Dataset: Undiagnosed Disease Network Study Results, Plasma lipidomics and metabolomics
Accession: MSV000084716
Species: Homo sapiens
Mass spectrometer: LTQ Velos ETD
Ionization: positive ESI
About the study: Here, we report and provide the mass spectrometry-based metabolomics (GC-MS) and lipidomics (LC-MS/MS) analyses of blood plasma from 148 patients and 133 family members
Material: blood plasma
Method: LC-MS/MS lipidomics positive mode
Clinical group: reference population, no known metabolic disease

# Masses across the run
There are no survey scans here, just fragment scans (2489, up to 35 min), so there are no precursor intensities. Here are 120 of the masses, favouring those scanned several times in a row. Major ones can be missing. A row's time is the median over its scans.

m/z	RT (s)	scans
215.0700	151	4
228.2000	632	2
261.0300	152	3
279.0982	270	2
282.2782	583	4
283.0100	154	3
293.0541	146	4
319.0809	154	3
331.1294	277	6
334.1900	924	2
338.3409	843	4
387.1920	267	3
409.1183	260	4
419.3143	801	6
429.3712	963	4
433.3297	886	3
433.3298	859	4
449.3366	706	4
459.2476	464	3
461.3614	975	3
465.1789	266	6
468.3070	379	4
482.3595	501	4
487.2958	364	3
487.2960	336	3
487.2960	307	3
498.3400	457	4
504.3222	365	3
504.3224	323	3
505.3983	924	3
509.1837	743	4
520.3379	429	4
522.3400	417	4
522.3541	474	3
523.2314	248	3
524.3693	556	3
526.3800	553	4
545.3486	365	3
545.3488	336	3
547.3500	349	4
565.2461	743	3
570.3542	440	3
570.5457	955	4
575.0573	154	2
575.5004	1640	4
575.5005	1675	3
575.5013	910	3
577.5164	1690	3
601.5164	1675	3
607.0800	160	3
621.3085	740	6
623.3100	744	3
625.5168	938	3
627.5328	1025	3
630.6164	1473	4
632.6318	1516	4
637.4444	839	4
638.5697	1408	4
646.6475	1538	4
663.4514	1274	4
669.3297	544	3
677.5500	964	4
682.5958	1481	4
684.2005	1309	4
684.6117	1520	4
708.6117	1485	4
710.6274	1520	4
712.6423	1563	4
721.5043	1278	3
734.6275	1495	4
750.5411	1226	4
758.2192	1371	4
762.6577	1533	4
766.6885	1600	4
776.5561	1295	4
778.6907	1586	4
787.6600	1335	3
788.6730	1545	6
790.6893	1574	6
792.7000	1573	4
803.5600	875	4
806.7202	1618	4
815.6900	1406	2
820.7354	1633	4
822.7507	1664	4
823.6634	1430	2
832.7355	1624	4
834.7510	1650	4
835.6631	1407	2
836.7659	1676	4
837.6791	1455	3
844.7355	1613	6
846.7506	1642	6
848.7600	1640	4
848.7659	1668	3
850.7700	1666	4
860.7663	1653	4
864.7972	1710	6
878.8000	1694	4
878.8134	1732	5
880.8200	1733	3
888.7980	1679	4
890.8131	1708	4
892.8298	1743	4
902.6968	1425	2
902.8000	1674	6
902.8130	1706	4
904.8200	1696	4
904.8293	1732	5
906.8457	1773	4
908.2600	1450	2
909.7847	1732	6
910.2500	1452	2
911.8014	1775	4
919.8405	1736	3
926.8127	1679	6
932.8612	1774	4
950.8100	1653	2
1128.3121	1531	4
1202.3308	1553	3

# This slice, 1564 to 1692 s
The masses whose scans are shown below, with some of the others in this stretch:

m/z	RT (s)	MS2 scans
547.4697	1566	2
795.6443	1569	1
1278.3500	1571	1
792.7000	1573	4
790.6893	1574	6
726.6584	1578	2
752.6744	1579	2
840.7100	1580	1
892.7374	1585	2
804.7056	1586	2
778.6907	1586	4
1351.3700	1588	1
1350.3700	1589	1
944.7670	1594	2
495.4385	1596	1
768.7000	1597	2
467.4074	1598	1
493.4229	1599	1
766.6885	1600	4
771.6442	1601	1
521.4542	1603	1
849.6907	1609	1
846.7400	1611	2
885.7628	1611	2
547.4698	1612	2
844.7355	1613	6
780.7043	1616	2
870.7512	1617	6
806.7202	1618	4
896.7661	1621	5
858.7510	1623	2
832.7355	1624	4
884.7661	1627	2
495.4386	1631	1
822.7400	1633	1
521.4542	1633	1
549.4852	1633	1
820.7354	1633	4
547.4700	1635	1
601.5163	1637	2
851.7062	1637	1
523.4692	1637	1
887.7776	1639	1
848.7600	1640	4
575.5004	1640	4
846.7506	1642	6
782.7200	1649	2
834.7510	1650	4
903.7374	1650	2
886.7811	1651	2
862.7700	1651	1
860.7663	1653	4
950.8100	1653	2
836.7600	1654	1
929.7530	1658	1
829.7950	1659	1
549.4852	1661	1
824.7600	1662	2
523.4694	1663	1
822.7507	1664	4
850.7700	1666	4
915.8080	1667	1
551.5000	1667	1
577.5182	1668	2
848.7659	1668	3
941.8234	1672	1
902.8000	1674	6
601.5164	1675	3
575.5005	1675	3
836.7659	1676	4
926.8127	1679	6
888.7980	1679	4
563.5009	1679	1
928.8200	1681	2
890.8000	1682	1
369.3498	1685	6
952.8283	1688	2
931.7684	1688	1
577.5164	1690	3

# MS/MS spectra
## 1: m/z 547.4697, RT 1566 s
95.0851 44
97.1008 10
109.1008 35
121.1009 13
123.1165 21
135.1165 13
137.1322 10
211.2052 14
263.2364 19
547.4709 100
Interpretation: Ion formula C35H63O4+; adduct and structure open. Confidence 0.97. Class: Glycerolipids.
Assigned peaks: 95.0851 = C7H11+; 97.1008 = C7H13+; 109.1008 = C8H13+; 121.1009 = C9H13+; 123.1165 = C9H15+; 135.1165 = C10H15+; 137.1322 = C10H17+; 211.2052 = C14H27O+; 263.2364 = C18H31O+; 547.4709 = precursor

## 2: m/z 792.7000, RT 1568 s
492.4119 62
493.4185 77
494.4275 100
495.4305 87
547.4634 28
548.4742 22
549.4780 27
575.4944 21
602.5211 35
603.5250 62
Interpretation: Not annotated.

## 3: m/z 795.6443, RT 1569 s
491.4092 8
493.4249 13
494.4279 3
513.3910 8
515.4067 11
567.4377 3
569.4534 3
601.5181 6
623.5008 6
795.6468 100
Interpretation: Best ion formula, uncertain: C49H88NaO6+.
Assigned peaks: 491.4092 = C31H55O4+; 493.4249 = C31H57O4+; 567.4377 = C35H60NaO4+; 601.5181 = C39H69O4+; 623.5008 = C39H68NaO4+; 795.6468 = precursor

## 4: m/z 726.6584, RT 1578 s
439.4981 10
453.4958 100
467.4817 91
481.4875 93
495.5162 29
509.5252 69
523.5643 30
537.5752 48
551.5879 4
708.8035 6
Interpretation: Ion formula C44H88NO6+; adduct and structure open. This scan alone may not settle the call.

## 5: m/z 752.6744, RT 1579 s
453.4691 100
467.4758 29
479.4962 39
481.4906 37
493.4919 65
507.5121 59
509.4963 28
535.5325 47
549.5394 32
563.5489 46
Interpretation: Ion formula C46H90NO6+; adduct and structure open. This scan alone may not settle the call.

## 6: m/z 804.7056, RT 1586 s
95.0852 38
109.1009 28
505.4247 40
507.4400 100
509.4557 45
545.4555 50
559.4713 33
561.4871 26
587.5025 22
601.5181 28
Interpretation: [M+NH4]+ of TG 47:3, C50H90O6 (rule-based lipid annotation).
Assigned peaks: 95.0852 = C7H11+; 109.1009 = C8H13+; 505.4247 = C32H57O4+; 507.4400 = C32H59O4+; 509.4557 = C32H61O4+; 545.4555 = C35H61O4+; 559.4713 = C36H63O4+; 561.4871 = C36H65O4+; 587.5025 = C38H67O4+; 601.5181 = C39H69O4+

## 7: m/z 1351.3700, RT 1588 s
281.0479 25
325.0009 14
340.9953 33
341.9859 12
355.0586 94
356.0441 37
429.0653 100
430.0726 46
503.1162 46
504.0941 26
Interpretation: Likely siloxane background ion. This scan alone may not settle the call. Confidence 0.93.

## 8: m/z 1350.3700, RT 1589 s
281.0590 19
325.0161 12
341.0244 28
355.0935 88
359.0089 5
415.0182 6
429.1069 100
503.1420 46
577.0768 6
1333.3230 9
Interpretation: Likely siloxane background ion. This scan alone may not settle the call. Confidence 0.93.

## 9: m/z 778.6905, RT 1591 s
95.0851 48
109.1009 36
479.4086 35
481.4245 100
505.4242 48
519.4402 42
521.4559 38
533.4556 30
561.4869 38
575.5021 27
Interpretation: [M+NH4]+ of TG 45:2, C48H88O6 (rule-based lipid annotation). Sum composition; the individual chains are not resolved.
Assigned peaks: 95.0851 = C7H11+; 109.1009 = C8H13+; 479.4086 = C30H55O4+; 481.4245 = C30H57O4+; 505.4242 = C32H57O4+; 519.4402 = C33H59O4+; 521.4559 = C33H61O4+; 533.4556 = C34H61O4+; 561.4869 = C36H65O4+; 575.5021 = C37H67O4+

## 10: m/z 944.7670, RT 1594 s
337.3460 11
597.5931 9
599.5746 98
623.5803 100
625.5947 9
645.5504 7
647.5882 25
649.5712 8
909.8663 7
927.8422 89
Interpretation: Best ion formula, uncertain: C61H102NO6+.

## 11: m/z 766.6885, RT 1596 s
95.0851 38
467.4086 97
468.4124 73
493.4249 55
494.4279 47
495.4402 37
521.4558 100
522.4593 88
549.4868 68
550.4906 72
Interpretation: Lipid: TG 44:1 (C47H88O6, [M+NH4]+).
Assigned peaks: 95.0851 = C7H11+; 467.4086 = C29H55O4+; 493.4249 = C31H57O4+; 495.4402 = C31H59O4+; 521.4558 = C33H61O4+; 549.4868 = C35H65O4+

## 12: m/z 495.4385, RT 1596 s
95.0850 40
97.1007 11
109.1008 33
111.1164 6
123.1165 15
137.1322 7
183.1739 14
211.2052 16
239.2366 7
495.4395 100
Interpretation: Ion formula C31H59O4+; adduct and structure open. Confidence 0.98. Class: Glycerolipids.
Assigned peaks: 95.0850 = C7H11+; 97.1007 = C7H13+; 109.1008 = C8H13+; 111.1164 = C8H15+; 123.1165 = C9H15+; 137.1322 = C10H17+; 183.1739 = C12H23O+; 211.2052 = C14H27O+; 239.2366 = C16H31O+; 495.4395 = precursor

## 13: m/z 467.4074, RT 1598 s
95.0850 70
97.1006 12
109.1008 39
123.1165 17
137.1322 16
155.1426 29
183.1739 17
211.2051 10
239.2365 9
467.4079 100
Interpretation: Best ion formula, uncertain: C29H55O4+. Confidence 0.66. Class: Glycerolipids.
Assigned peaks: 95.0850 = C7H11+; 97.1006 = C7H13+; 109.1008 = C8H13+; 123.1165 = C9H15+; 137.1322 = C10H17+; 155.1426 = C10H19O+; 183.1739 = C12H23O+; 211.2051 = C14H27O+; 239.2365 = C16H31O+; 467.4079 = precursor

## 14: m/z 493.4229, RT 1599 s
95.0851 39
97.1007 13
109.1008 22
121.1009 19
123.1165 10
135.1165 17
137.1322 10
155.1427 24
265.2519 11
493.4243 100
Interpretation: Ion formula C31H57O4+; adduct and structure open. Confidence 0.98. Class: Glycerolipids.
Assigned peaks: 95.0851 = C7H11+; 97.1007 = C7H13+; 109.1008 = C8H13+; 121.1009 = C9H13+; 123.1165 = C9H15+; 135.1165 = C10H15+; 137.1322 = C10H17+; 155.1427 = C10H19O+; 265.2519 = C18H33O+; 493.4243 = precursor

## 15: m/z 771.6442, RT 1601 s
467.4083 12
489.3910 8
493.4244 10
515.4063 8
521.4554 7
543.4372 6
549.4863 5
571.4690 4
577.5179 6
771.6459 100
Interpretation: Appears at about the same time as scan 11, and the two masses fit one molecule, C47H88O6, as [M+NH4]+ there and [M+Na]+ here. The ion is then C47H88NaO6+.
Assigned peaks: 467.4083 = C29H55O4+; 493.4244 = C31H57O4+; 515.4063 = C31H56NaO4+; 521.4554 = C33H61O4+; 543.4372 = C33H60NaO4+; 549.4863 = C35H65O4+; 571.4690 = C35H64NaO4+; 577.5179 = C37H69O4+; 771.6459 = precursor

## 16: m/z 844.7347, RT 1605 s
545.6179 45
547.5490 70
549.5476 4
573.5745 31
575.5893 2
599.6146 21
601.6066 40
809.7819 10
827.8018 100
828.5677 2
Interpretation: Ion formula C53H98NO6+; adduct and structure open. This scan alone may not settle the call.

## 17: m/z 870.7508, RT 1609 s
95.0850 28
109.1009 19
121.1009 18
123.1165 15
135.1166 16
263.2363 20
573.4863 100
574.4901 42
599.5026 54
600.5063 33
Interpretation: Lipid: TG 52:5 (C55H96O6, [M+NH4]+).
Assigned peaks: 95.0850 = C7H11+; 109.1009 = C8H13+; 121.1009 = C9H13+; 123.1165 = C9H15+; 135.1166 = C10H15+; 263.2363 = C18H31O+; 573.4863 = C37H65O4+; 599.5026 = C39H67O4+

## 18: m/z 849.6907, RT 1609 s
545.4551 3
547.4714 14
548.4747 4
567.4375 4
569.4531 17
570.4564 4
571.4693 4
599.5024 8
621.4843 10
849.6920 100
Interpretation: Best ion formula, uncertain: C53H94NaO6+.
Assigned peaks: 545.4551 = C35H61O4+; 547.4714 = C35H63O4+; 599.5024 = C39H67O4+; 621.4843 = C39H66NaO4+; 849.6920 = precursor

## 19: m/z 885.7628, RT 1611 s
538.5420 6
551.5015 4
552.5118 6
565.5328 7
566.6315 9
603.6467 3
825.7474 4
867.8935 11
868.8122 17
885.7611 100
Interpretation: Best ion formula, uncertain: C55H101N2O6+. This ion alone may not settle the call.

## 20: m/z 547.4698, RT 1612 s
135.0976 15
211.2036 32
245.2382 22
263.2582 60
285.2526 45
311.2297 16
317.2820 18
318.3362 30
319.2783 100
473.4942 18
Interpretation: Best ion formula, uncertain: C35H63O4+. This scan alone may not settle the call.

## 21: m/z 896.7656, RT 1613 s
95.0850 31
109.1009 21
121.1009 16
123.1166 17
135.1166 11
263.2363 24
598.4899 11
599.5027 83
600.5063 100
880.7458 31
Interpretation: triacylglycerol; TG 54:6; C57H98O6; [M+NH4]+.
Assigned peaks: 95.0850 = C7H11+; 109.1009 = C8H13+; 121.1009 = C9H13+; 123.1166 = C9H15+; 135.1166 = C10H15+; 263.2363 = C18H31O+; 599.5027 = C39H67O4+; 880.7458 = C57H100O6+•

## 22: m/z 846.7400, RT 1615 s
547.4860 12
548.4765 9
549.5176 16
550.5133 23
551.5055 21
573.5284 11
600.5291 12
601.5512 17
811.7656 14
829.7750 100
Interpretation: Best ion formula, uncertain: C53H98NO6+. What was isolated is the M+2 isotope of that ion.

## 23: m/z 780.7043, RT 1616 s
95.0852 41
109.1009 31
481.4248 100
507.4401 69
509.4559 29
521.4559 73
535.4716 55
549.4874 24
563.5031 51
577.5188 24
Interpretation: triacylglycerol; TG 45:1; C48H90O6; [M+NH4]+.
Assigned peaks: 95.0852 = C7H11+; 109.1009 = C8H13+; 481.4248 = C30H57O4+; 507.4401 = C32H59O4+; 509.4559 = C32H61O4+; 521.4559 = C33H61O4+; 535.4716 = C34H63O4+; 549.4874 = C35H65O4+; 563.5031 = C36H67O4+; 577.5188 = C37H69O4+

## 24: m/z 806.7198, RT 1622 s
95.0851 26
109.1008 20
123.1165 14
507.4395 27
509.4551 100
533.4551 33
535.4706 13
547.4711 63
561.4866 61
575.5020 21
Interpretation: triacylglycerol; TG 47:2; C50H92O6; [M+NH4]+.
Assigned peaks: 95.0851 = C7H11+; 109.1008 = C8H13+; 123.1165 = C9H15+; 507.4395 = C32H59O4+; 509.4551 = C32H61O4+; 533.4551 = C34H61O4+; 535.4706 = C34H63O4+; 547.4711 = C35H63O4+; 561.4866 = C36H65O4+; 575.5020 = C37H67O4+

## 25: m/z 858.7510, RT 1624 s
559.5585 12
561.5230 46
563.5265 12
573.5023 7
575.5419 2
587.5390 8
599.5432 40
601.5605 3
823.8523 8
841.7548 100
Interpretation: Ion formula C54H100NO6+; adduct and structure open. This scan alone may not settle the call.

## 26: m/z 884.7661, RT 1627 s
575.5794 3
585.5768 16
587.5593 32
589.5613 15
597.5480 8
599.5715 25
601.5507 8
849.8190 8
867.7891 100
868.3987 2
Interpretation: Best ion formula, uncertain: C56H102NO6+. This scan alone may not settle the call. Some main peaks are unassigned, so the spectrum may be mixed.

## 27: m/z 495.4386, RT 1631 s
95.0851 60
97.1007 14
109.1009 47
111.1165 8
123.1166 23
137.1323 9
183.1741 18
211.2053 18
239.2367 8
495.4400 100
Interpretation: Ion formula C31H59O4+; adduct and structure open. Confidence 0.98. Class: Glycerolipids.
Assigned peaks: 95.0851 = C7H11+; 97.1007 = C7H13+; 109.1009 = C8H13+; 111.1165 = C8H15+; 123.1166 = C9H15+; 137.1323 = C10H17+; 183.1741 = C12H23O+; 211.2053 = C14H27O+; 239.2367 = C16H31O+; 495.4400 = precursor

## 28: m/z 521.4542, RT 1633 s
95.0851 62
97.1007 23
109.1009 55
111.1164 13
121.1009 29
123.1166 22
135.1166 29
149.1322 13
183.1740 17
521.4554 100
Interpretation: Likely formula C33H62O5 ([M+H-H2O]+, ion C33H61O4+). Confidence 0.95.
Assigned peaks: 95.0851 = C7H11+; 97.1007 = C7H13+; 109.1009 = C8H13+; 111.1164 = C8H15+; 121.1009 = C9H13+; 123.1166 = C9H15+; 135.1166 = C10H15+; 149.1322 = C11H17+; 183.1740 = C12H23O+; 521.4554 = precursor

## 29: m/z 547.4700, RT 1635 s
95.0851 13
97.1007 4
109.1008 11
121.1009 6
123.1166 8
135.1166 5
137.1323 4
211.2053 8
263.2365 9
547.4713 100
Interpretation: Ion formula C35H63O4+; adduct and structure open. Confidence 0.97. Class: Glycerolipids.
Assigned peaks: 95.0851 = C7H11+; 97.1007 = C7H13+; 109.1008 = C8H13+; 121.1009 = C9H13+; 123.1166 = C9H15+; 135.1166 = C10H15+; 137.1323 = C10H17+; 211.2053 = C14H27O+; 263.2365 = C18H31O+; 547.4713 = precursor

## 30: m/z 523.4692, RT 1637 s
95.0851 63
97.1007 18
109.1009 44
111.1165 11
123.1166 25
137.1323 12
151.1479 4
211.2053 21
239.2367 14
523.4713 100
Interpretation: Best ion formula, uncertain: C33H63O4+.
Assigned peaks: 95.0851 = C7H11+; 97.1007 = C7H13+; 109.1009 = C8H13+; 111.1165 = C8H15+; 123.1166 = C9H15+; 137.1323 = C10H17+; 151.1479 = C11H19+; 211.2053 = C14H27O+; 239.2367 = C16H31O+; 523.4713 = precursor

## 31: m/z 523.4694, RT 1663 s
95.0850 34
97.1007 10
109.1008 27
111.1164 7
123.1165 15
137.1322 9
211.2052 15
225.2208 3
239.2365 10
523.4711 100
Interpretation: Ion formula C33H63O4+; adduct and structure open. Confidence 0.96. Class: Glycerolipids.
Assigned peaks: 95.0850 = C7H11+; 97.1007 = C7H13+; 109.1008 = C8H13+; 111.1164 = C8H15+; 123.1165 = C9H15+; 137.1322 = C10H17+; 211.2052 = C14H27O+; 225.2208 = C15H29O+; 239.2365 = C16H31O+; 523.4711 = precursor

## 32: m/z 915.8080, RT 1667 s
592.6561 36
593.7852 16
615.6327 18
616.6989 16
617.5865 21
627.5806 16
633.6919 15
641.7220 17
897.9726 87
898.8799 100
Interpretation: Best ion formula, uncertain: C57H107N2O6+. This ion alone may not settle the call.

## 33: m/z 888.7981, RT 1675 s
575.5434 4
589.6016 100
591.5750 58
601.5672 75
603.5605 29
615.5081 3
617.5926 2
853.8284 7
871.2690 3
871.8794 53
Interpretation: Best ion formula, uncertain: C56H106NO6+.

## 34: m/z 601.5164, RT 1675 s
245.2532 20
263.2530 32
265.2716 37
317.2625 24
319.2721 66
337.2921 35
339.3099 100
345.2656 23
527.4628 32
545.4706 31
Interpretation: Best ion formula, uncertain: C39H69O4+. This scan alone may not settle the call.

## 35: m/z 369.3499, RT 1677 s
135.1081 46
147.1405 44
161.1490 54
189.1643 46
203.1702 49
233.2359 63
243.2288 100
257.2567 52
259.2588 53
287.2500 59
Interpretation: Best ion formula, uncertain: C27H45+. This scan alone may not settle the call. Some main peaks are unassigned, so the spectrum may be mixed.

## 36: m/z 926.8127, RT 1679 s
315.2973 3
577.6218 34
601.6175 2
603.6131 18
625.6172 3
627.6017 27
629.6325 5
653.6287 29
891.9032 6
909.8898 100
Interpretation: Best ion formula, uncertain: C59H108NO6+. This scan alone may not settle the call.

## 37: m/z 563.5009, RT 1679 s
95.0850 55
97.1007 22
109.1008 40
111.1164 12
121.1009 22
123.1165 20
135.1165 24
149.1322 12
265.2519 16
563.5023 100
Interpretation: Ion formula C36H67O4+; adduct and structure open. Confidence 0.99. Class: Glycerolipids.
Assigned peaks: 95.0850 = C7H11+; 97.1007 = C7H13+; 109.1008 = C8H13+; 111.1164 = C8H15+; 121.1009 = C9H13+; 123.1165 = C9H15+; 135.1165 = C10H15+; 149.1322 = C11H17+; 265.2519 = C18H33O+; 563.5023 = precursor

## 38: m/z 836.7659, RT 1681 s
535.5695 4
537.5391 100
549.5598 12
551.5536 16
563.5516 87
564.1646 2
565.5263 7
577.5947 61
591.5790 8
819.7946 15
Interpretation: Best ion formula, uncertain: C52H102NO6+. This scan alone may not settle the call.

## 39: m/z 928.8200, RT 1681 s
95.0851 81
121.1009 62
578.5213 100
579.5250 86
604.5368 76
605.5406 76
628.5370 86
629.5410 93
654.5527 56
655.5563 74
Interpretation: Best ion formula, uncertain: C59H108NO6+. What was isolated is the M+2 isotope of that ion. Confidence 0.78.

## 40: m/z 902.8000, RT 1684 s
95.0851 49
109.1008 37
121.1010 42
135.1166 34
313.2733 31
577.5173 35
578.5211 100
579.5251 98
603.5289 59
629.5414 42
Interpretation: Low-mass fragments fit 135.1166 C10H15+, 121.1010 C9H13+, 109.1008 C8H13+, 95.0851 C7H11+.

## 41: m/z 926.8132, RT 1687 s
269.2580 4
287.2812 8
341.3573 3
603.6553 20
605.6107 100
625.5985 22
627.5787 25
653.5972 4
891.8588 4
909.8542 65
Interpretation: Best ion formula, uncertain: C59H108NO6+. Confidence 0.65.

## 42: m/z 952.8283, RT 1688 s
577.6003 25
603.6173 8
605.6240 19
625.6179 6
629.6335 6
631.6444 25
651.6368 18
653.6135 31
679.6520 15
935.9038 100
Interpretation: Best ion formula, uncertain: C61H110NO6+.

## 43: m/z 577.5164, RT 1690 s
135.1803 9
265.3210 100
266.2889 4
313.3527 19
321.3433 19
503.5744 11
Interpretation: Ion formula C37H69O4+; adduct and structure open. This scan alone may not settle the call.

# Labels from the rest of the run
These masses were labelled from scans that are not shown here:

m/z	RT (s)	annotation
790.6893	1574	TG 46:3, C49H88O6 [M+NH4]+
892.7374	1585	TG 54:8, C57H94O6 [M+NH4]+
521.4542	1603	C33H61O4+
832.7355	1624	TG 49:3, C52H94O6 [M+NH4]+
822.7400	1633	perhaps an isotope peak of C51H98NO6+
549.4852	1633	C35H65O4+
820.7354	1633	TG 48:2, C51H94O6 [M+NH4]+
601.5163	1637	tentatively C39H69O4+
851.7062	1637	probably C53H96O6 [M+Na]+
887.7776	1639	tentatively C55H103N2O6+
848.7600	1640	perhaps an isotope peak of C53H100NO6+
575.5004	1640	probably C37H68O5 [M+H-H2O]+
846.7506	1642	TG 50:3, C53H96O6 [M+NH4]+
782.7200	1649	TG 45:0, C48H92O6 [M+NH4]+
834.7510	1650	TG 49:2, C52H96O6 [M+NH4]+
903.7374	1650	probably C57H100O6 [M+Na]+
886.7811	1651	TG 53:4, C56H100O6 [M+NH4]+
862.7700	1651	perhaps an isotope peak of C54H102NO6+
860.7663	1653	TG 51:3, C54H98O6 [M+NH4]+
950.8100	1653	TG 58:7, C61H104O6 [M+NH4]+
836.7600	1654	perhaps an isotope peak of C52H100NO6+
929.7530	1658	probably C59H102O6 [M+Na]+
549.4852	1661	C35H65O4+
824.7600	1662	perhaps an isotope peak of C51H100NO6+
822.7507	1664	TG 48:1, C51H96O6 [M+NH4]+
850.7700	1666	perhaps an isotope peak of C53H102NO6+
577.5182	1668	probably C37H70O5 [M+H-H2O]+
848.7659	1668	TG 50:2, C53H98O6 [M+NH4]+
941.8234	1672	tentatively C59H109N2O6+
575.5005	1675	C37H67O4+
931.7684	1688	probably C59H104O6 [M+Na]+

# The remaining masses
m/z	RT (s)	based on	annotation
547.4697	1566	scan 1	C35H63O4+
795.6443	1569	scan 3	tentatively C49H88NaO6+
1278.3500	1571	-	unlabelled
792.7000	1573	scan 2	unlabelled
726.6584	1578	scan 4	probably C44H88NO6+
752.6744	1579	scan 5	probably C46H90NO6+
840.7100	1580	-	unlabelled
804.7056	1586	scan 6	TG 47:3, C50H90O6 [M+NH4]+
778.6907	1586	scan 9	TG 45:2, C48H88O6 [M+NH4]+
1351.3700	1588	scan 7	probably a siloxane background ion
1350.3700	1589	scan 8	probably a siloxane background ion
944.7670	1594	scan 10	tentatively C61H102NO6+
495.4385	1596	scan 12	C31H59O4+
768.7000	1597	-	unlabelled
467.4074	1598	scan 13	tentatively C29H55O4+
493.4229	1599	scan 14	C31H57O4+
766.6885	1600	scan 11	TG 44:1, C47H88O6 [M+NH4]+
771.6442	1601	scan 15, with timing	probably [M+Na]+ of the molecule that gives 766.6885 (TG 44:1)
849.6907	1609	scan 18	tentatively C53H94NaO6+
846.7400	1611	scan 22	perhaps an isotope peak of C53H98NO6+
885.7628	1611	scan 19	tentatively C55H101N2O6+
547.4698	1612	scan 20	tentatively C35H63O4+
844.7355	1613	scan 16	probably C53H98NO6+
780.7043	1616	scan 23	TG 45:1, C48H90O6 [M+NH4]+
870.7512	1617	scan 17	TG 52:5, C55H96O6 [M+NH4]+
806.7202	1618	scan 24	TG 47:2, C50H92O6 [M+NH4]+
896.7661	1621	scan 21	TG 54:6, C57H98O6 [M+NH4]+
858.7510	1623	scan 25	probably C54H100NO6+
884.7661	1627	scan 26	tentatively C56H102NO6+ (the spectrum may be mixed)
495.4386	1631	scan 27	C31H59O4+
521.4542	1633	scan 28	probably C33H62O5 [M+H-H2O]+
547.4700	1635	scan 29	C35H63O4+
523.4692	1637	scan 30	tentatively C33H63O4+
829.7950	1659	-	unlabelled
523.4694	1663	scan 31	C33H63O4+
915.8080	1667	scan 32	tentatively C57H107N2O6+
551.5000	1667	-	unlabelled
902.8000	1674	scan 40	unlabelled
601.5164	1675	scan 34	tentatively C39H69O4+
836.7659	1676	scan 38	tentatively C52H102NO6+
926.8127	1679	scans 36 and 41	tentatively C59H108NO6+
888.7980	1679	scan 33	tentatively C56H106NO6+
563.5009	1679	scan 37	C36H67O4+
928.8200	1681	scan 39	perhaps an isotope peak of C59H108NO6+
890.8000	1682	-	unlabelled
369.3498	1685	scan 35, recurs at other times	tentatively C27H45+ (the spectrum may be mixed) (perhaps background, or a peak's tail)
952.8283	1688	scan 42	tentatively C61H110NO6+
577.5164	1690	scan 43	probably C37H69O4+

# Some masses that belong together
- At 1600 s, 2 masses probably come from one molecule, TG 44:1 (C47H88O6): 766.6885 [M+NH4]+ and 771.6442 [M+Na]+.